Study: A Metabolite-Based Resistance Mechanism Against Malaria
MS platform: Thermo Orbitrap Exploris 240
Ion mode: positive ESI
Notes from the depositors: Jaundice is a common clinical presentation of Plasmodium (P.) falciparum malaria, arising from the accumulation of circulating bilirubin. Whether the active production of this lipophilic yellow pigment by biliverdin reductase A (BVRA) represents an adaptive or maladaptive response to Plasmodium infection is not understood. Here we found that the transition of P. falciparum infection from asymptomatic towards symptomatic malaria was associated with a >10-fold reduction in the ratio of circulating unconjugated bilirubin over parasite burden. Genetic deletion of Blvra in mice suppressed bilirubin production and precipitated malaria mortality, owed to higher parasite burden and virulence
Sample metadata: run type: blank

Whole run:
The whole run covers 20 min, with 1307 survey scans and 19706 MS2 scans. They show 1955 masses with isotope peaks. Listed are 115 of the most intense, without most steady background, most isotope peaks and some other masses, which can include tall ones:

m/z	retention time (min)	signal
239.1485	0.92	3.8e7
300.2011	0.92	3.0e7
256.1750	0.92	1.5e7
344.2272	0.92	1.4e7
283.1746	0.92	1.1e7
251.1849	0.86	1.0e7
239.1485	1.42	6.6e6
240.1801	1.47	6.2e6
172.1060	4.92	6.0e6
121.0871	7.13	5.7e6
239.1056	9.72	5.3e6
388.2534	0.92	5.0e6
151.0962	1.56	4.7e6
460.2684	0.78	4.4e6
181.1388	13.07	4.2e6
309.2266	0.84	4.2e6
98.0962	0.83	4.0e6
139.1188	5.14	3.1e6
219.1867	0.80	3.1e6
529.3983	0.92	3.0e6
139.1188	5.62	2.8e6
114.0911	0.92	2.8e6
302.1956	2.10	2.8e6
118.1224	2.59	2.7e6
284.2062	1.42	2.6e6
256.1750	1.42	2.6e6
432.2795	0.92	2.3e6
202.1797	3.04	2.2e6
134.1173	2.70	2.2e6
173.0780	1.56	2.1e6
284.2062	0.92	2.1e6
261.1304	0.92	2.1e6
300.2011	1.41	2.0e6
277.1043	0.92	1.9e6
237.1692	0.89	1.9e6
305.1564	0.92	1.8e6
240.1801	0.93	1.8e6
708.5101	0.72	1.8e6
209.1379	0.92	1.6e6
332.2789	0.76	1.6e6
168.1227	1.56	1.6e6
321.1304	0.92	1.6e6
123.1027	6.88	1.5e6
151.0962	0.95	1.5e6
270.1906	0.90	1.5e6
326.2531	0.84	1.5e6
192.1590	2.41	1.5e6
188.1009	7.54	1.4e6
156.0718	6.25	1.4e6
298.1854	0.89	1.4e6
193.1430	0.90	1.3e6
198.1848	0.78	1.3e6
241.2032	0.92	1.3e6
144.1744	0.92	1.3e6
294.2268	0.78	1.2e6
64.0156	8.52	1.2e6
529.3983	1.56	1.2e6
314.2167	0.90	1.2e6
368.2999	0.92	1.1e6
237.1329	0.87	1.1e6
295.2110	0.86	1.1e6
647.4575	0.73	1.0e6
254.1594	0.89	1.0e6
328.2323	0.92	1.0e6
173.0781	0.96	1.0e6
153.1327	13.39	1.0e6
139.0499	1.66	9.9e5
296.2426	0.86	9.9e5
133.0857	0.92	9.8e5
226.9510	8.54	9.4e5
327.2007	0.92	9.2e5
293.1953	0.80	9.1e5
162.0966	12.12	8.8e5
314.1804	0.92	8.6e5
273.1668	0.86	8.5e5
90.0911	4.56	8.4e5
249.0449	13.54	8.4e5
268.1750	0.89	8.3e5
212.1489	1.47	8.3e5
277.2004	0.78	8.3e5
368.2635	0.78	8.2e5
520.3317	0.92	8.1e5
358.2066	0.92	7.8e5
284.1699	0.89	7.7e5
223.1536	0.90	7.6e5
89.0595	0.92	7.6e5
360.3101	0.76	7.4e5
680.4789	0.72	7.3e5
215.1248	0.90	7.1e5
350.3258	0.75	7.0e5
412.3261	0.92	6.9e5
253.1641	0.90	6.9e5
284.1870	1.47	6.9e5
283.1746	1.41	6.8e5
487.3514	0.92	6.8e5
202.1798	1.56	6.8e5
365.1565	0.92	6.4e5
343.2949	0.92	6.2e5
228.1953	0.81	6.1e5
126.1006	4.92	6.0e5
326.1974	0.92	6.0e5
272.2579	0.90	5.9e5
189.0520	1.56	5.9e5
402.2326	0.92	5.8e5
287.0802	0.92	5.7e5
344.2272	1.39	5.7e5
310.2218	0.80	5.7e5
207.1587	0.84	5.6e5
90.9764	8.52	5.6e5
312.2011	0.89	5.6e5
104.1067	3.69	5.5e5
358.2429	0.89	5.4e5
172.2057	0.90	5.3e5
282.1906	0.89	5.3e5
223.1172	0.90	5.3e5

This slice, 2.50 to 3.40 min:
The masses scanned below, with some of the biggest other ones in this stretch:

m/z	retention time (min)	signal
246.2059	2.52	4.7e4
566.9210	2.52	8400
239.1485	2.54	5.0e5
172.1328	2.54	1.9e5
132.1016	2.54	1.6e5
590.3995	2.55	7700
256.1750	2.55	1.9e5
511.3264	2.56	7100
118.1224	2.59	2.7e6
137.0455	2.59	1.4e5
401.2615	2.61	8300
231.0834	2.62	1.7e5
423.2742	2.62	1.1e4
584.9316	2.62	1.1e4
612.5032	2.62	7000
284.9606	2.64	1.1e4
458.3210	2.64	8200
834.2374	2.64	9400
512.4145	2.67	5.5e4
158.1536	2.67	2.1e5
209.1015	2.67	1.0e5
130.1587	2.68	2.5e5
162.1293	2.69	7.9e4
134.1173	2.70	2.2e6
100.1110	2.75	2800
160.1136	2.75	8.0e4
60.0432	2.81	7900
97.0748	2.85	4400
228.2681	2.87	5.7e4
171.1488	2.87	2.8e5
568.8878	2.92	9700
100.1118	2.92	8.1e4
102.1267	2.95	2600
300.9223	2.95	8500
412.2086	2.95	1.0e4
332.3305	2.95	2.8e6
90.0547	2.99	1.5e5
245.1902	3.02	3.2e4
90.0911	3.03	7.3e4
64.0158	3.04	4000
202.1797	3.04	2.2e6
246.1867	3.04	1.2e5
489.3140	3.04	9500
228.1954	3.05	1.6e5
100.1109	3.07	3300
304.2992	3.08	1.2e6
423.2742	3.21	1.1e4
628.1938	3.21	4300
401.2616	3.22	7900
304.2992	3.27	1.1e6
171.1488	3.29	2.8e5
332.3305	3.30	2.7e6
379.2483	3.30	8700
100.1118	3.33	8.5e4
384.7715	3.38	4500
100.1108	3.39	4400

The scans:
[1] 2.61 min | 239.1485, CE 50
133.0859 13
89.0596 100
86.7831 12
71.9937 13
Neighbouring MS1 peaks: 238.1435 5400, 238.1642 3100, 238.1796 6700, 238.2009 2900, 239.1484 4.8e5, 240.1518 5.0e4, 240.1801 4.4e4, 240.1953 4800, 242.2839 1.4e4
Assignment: [M+H]+ of C10H22O6; best candidate, uncertain: pentaethylene glycol, OCCOCCOCCOCCOCCO.
Peak assignments: m/z 133.0859 C6H13O3+ (loss of C4H10O3); m/z 89.0596 C4H9O2+ (loss of C6H14O4)
Ranked candidates for C10H22O6 [M+H]+: pentaethylene glycol, OCCOCCOCCOCCOCCO 54%; none of these 46%

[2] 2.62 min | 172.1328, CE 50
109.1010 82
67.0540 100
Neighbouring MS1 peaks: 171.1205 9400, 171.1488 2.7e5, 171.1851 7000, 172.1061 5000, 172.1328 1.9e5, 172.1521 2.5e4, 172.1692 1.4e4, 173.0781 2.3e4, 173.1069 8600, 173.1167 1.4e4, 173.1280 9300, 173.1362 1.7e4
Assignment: Composition C9H18NO2+; not identified further.
Peak assignments: m/z 109.1010 C8H13+ (loss of CH5NO2); m/z 67.0540 C5H7+ (loss of C4H11NO2)

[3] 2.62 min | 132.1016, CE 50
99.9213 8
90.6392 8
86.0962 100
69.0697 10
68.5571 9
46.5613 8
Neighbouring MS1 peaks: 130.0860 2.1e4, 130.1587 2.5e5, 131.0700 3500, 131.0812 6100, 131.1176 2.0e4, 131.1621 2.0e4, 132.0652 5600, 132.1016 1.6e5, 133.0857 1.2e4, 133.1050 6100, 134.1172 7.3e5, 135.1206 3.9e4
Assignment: Likely formula C6H13NO2 ([M+H]+, ion C6H14NO2+).
Peak assignments: m/z 86.0962 C5H12N+ (loss of CH2O2); m/z 69.0697 C5H9+ (loss of CH5NO2)
Ranked candidates for C6H13NO2 [M+H]+: Isoleucine, CCC(C)C(N)C(=O)O 26%; Leucine, CC(C)CC(N)C(=O)O 14%; Norleucine, CCCCC(N)C(=O)O 4%; none of these 56%

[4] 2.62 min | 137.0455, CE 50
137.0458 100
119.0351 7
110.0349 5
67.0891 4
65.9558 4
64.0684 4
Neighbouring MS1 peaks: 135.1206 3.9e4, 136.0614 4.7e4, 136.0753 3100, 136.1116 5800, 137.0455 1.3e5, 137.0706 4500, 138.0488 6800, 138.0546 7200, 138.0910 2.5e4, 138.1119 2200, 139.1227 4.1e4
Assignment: Likely formula C5H4N4O ([M+H]+, ion C5H5N4O+).
Peak assignments: m/z 137.0458 C5H5N4O+ (precursor); m/z 119.0351 C5H3N4+ (loss of H2O); m/z 110.0349 C4H4N3O+ (loss of HCN)
Ranked candidates for C5H4N4O [M+H]+: Allopurinol, Oc1ncnc2n[nH]cc12 32%; Hypoxanthine, Oc1ncnc2nc[nH]c12 17%; 9-hydroxypurine, On1cnc2cncnc21 8%; none of these 43%

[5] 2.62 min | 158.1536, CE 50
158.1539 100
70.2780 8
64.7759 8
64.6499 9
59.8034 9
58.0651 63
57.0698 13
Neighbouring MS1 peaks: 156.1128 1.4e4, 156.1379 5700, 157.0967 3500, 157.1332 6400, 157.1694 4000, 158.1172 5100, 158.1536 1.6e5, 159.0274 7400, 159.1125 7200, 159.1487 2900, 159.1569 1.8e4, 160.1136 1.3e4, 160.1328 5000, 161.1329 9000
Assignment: Likely formula C9H19NO ([M+H]+, ion C9H20NO+). A better scan would help confirm this.
Peak assignments: m/z 158.1539 C9H20NO+ (precursor); m/z 58.0651 C3H8N+ (loss of C6H12O); m/z 57.0698 C4H9+ (loss of C5H11NO)
Ranked candidates for C9H19NO [M+H]+: 2,2,6,6-Tetramethyl-4-piperidinol, CC1(C)CC(O)CC(C)(C)N1 46%; 2-amino-2,6-dimethylheptan-4-one, CC(C)CC(=O)CC(C)(C)N 4%; 6-amino-3-methyloctan-4-one, CCC(N)CC(=O)C(C)CC 3%; none of these 47%

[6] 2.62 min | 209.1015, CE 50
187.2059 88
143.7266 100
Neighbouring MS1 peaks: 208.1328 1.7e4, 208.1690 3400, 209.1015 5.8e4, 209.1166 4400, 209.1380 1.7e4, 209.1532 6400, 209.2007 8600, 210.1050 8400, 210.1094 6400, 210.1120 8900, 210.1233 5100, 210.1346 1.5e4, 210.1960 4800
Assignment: Best ion formula, uncertain: C8H17O6+. A better scan would help confirm this. Much of the strong signal is not assigned to this ion.

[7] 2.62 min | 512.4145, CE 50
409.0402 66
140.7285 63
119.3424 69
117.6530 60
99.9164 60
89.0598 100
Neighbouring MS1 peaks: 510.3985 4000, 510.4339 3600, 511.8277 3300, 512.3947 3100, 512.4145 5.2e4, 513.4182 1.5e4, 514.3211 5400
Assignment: Composition C26H58NO8+; not identified further. A better scan would help confirm this. Much of the strong signal is not assigned to this ion.

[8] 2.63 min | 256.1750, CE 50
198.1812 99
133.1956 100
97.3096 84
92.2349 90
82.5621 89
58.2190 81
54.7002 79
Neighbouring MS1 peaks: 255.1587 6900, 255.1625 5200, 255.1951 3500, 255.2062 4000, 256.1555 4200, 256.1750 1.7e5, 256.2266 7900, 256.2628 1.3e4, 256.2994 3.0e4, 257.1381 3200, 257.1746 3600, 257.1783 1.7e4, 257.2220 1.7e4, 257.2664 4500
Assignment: Composition C10H26NO6+; not identified further. This ion alone may not settle the call. Much of the strong signal is not assigned to this ion.

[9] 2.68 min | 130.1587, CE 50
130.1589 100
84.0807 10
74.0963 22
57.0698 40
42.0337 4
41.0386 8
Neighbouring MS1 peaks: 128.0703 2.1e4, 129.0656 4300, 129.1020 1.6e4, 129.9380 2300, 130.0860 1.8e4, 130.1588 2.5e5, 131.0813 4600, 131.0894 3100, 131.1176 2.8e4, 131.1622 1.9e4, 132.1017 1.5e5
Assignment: Composition C8H20N+; not identified further.
Peak assignments: m/z 130.1589 C8H20N+ (precursor); m/z 74.0963 C4H12N+ (loss of C4H8); m/z 57.0698 C4H9+ (loss of C4H11N); m/z 41.0386 C3H5+

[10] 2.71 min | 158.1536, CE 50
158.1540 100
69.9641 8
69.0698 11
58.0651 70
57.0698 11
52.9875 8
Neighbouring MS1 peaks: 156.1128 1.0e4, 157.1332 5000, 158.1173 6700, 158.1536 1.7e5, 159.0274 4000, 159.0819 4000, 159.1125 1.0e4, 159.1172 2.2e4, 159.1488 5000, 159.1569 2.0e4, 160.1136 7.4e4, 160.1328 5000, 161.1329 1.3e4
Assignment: Composition C9H20NO+; not identified further.
Peak assignments: m/z 158.1540 C9H20NO+ (precursor); m/z 69.0698 C5H9+ (loss of C4H11NO); m/z 58.0651 C3H8N+ (loss of C6H12O); m/z 57.0698 C4H9+ (loss of C5H11NO)
Ranked candidates for C9H19NO [M+H]+: 2,2,6,6-Tetramethyl-4-piperidinol, CC1(C)CC(O)CC(C)(C)N1 26%; N-methyl-N-(6-methylhept-5-en-2-yl)hydroxylamine, CC(C)=CCCC(C)N(C)O 9%; none of these 65%

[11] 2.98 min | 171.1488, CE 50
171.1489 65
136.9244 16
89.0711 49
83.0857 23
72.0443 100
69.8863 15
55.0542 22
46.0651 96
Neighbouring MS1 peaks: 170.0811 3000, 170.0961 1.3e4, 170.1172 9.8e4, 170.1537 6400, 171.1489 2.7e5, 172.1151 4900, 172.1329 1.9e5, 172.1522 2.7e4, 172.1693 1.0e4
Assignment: 3-Cyclohexyl-1,1-dimethylurea, CN(C)C(=O)NC1CCCCC1; C9H18N2O, [M+H]+. No standard was run.
Peak assignments: m/z 171.1489 C9H19N2O+ (precursor); m/z 89.0711 C3H9N2O+ (loss of C6H10); m/z 83.0857 C6H11+ (piece *C1CCCCC1); m/z 72.0443 C3H6NO+ (loss of C6H13N); m/z 55.0542 C4H7+ (loss of C5H12N2O); m/z 46.0651 C2H8N+ (loss of C7H11NO)
Ranked candidates for C9H18N2O [M+H]+: 3-Cyclohexyl-1,1-dimethylurea, CN(C)C(=O)NC1CCCCC1 92%; none of these 8%

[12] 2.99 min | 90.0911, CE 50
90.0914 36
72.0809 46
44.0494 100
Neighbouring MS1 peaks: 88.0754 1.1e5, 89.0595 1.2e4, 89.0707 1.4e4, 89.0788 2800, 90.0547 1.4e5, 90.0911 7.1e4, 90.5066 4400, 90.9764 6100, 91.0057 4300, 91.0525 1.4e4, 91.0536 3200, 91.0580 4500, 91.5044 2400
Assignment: Likely formula C4H11NO ([M+H]+, ion C4H12NO+).
Peak assignments: m/z 90.0914 C4H12NO+ (precursor); m/z 72.0809 C4H10N+ (loss of H2O); m/z 44.0494 C2H6N+ (loss of C2H6O)
Ranked candidates for C4H11NO [M+H]+: 2-(ethylamino)ethanol, CCNCCO 27%; Dimethylethanolamine, CN(C)CCO 25%; 3-(methylamino)propan-1-ol, CNCCCO 5%; none of these 43%

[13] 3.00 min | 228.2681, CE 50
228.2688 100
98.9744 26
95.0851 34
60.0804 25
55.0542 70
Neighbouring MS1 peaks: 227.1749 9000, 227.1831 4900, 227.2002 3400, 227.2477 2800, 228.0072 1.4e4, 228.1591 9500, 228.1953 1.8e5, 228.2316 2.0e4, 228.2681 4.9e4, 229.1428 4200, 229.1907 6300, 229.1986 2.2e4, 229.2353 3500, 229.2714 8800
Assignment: Composition C15H34N+; not identified further.
Peak assignments: m/z 228.2688 C15H34N+ (precursor); m/z 60.0804 C3H10N+ (loss of C12H24); m/z 55.0542 C4H7+

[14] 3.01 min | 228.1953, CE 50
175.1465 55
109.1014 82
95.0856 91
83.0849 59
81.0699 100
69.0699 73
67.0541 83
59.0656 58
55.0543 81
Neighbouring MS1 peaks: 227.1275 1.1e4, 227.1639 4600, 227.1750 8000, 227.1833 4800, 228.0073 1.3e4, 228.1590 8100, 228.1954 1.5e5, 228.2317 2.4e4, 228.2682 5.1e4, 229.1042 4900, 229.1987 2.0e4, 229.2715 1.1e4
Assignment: Composition C13H26NO2+; not identified further.
Peak assignments: m/z 109.1014 C8H13+ (loss of C5H13NO2); m/z 95.0856 C7H11+ (loss of C6H15NO2); m/z 83.0849 C6H11+ (loss of C7H15NO2); m/z 81.0699 C6H9+ (loss of C7H17NO2); m/z 69.0699 C5H9+ (loss of C8H17NO2); m/z 67.0541 C5H7+ (loss of C8H19NO2); m/z 55.0543 C4H7+ (loss of C9H19NO2)

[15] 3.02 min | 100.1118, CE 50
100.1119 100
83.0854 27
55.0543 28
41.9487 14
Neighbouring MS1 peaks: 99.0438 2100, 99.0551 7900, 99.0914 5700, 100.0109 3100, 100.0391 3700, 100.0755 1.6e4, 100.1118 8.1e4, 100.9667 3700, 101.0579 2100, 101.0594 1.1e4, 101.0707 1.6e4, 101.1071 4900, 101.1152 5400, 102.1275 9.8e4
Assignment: Composition C6H14N+; not identified further.
Peak assignments: m/z 100.1119 C6H14N+ (precursor); m/z 83.0854 C6H11+ (loss of NH3); m/z 55.0543 C4H7+ (loss of C2H7N)

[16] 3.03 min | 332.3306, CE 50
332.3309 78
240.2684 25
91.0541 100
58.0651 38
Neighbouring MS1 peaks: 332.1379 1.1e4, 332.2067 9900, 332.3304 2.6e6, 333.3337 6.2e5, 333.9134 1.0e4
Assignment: [M]+ of C23H42N: Benzyl-dimethyl-tetradecylammonium, CCCCCCCCCCCCCC[N+](C)(C)Cc1ccccc1, or an isomer much like it.
Peak assignments: m/z 332.3309 C23H42N+ (precursor); m/z 240.2684 C16H34N+ (loss of C7H8); m/z 91.0541 C7H7+; m/z 58.0651 C3H8N+

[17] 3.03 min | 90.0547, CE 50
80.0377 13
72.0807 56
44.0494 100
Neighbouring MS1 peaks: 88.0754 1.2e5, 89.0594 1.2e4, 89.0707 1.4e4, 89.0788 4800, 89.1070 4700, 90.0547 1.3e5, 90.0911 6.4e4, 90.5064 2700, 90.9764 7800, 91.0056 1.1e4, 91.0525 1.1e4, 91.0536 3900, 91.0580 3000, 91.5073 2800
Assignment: Composition C3H8NO2+; not identified further.
Peak assignments: m/z 44.0494 C2H6N+ (loss of CH2O2)

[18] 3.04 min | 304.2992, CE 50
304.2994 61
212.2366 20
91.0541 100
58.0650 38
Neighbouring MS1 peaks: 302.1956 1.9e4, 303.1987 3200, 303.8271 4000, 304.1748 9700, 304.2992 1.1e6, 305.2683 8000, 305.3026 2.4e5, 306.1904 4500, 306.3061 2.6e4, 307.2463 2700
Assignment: Composition C21H38N+; not identified further.
Peak assignments: m/z 304.2994 C21H38N+ (precursor); m/z 212.2366 C14H30N+ (loss of C7H8); m/z 91.0541 C7H7+; m/z 58.0650 C3H8N+

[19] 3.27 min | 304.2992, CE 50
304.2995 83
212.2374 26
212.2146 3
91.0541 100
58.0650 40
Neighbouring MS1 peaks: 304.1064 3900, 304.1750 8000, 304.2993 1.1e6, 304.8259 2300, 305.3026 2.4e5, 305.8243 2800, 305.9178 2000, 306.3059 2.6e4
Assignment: [M]+ of C21H38N: Benzododecinium, CCCCCCCCCCCC[N+](C)(C)Cc1ccccc1, or an isomer much like it.
Peak assignments: m/z 304.2995 C21H38N+ (precursor); m/z 212.2374 C14H30N+ (loss of C7H8); m/z 91.0541 C7H7+; m/z 58.0650 C3H8N+

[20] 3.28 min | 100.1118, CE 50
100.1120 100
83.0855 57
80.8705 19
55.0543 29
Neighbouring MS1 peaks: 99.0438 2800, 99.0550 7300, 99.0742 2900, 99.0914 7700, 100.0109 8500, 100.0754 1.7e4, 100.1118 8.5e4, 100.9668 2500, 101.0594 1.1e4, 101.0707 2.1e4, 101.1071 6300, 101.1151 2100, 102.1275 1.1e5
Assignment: Composition C6H14N+; not identified further.
Peak assignments: m/z 100.1120 C6H14N+ (precursor); m/z 83.0855 C6H11+ (loss of NH3); m/z 55.0543 C4H7+ (loss of C2H7N)

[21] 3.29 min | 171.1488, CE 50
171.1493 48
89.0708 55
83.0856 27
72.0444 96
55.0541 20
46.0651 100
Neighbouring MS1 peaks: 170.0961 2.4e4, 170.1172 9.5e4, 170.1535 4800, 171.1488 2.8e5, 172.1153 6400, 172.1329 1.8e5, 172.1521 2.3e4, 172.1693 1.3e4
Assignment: 3-Cyclohexyl-1,1-dimethylurea, CN(C)C(=O)NC1CCCCC1; C9H18N2O, [M+H]+. No standard was run. Class: Organic carbonic acids and derivatives.
Peak assignments: m/z 171.1493 C9H19N2O+ (precursor); m/z 89.0708 C3H9N2O+ (loss of C6H10); m/z 83.0856 C6H11+ (piece *C1CCCCC1); m/z 72.0444 C3H6NO+ (loss of C6H13N); m/z 55.0541 C4H7+ (loss of C5H12N2O); m/z 46.0651 C2H8N+ (loss of C7H11NO)
Ranked candidates for C9H18N2O [M+H]+: 3-Cyclohexyl-1,1-dimethylurea, CN(C)C(=O)NC1CCCCC1 92%; none of these 8%

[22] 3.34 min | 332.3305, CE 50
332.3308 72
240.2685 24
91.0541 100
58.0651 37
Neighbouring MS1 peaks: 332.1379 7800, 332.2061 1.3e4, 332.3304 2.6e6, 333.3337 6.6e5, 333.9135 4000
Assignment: Composition C23H42N+; not identified further.
Peak assignments: m/z 332.3308 C23H42N+ (precursor); m/z 240.2685 C16H34N+ (loss of C7H8); m/z 91.0541 C7H7+; m/z 58.0651 C3H8N+

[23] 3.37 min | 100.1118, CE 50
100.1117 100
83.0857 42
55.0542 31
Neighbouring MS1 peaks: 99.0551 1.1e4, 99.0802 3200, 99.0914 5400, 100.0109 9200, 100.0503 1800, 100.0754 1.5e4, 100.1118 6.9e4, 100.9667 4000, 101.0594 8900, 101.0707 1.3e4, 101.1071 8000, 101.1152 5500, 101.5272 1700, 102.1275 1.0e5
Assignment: Composition C6H14N+; not identified further.
Peak assignments: m/z 100.1117 C6H14N+ (precursor); m/z 83.0857 C6H11+ (loss of NH3); m/z 55.0542 C4H7+ (loss of C2H7N)

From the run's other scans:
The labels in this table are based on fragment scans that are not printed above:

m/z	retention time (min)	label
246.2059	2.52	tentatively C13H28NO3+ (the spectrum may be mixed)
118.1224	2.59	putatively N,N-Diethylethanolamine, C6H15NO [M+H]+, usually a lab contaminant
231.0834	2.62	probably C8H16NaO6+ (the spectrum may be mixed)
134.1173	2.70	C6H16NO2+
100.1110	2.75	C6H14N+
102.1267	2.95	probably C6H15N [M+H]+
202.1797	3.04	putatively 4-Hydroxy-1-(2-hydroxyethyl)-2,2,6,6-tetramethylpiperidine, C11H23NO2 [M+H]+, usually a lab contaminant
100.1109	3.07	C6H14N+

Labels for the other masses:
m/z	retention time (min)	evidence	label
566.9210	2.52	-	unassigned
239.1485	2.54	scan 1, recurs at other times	tentatively pentaethylene glycol, C10H22O6 [M+H]+, usually a lab contaminant (perhaps background, or a peak's tail)
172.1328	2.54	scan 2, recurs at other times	C9H18NO2+ (perhaps background, or a peak's tail)
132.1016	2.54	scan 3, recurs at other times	probably C6H13NO2 [M+H]+ (perhaps background, or a peak's tail)
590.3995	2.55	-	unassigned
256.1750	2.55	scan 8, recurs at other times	probably C10H26NO6+ (the spectrum may be mixed) (perhaps background, or a peak's tail)
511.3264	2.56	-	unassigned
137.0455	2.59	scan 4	probably C5H4N4O [M+H]+
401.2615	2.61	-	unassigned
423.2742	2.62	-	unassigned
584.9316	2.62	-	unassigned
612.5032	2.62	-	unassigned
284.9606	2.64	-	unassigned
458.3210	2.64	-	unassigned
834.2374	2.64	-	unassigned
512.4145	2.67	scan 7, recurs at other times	probably C26H58NO8+ (the spectrum may be mixed) (perhaps background, or a peak's tail)
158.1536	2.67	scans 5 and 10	probably C9H19NO [M+H]+
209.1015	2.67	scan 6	tentatively C8H17O6+ (the spectrum may be mixed)
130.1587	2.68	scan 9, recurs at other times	C8H20N+ (perhaps background, or a peak's tail)
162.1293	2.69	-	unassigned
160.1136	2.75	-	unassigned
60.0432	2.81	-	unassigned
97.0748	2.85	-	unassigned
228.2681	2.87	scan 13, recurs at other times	C15H34N+ (perhaps background, or a peak's tail)
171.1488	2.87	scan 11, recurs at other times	3-Cyclohexyl-1,1-dimethylurea, C9H18N2O [M+H]+ (perhaps background, or a peak's tail)
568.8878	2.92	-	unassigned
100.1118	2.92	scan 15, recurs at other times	C6H14N+ (perhaps background, or a peak's tail)
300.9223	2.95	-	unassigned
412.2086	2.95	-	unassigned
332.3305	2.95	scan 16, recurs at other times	Benzyl-dimethyl-tetradecylammonium or an isomer, C23H42N [M]+, usually a lab contaminant (perhaps background, or a peak's tail)
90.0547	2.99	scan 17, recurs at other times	C3H8NO2+ (perhaps background, or a peak's tail)
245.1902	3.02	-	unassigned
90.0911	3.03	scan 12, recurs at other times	probably C4H11NO [M+H]+ (perhaps background, or a peak's tail)
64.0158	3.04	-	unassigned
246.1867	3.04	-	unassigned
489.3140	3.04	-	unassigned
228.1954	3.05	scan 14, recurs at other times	C13H26NO2+ (perhaps background, or a peak's tail)
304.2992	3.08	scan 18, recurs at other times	C21H38N+ (perhaps background, or a peak's tail)
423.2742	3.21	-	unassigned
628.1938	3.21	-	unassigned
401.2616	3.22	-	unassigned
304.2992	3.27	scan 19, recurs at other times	Benzododecinium or an isomer, C21H38N [M]+, usually a lab contaminant (perhaps background, or a peak's tail)
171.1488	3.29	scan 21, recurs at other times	3-Cyclohexyl-1,1-dimethylurea, C9H18N2O [M+H]+ (perhaps background, or a peak's tail)
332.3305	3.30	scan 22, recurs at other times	C23H42N+ (perhaps background, or a peak's tail)
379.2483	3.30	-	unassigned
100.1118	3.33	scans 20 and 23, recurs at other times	C6H14N+ (perhaps background, or a peak's tail)
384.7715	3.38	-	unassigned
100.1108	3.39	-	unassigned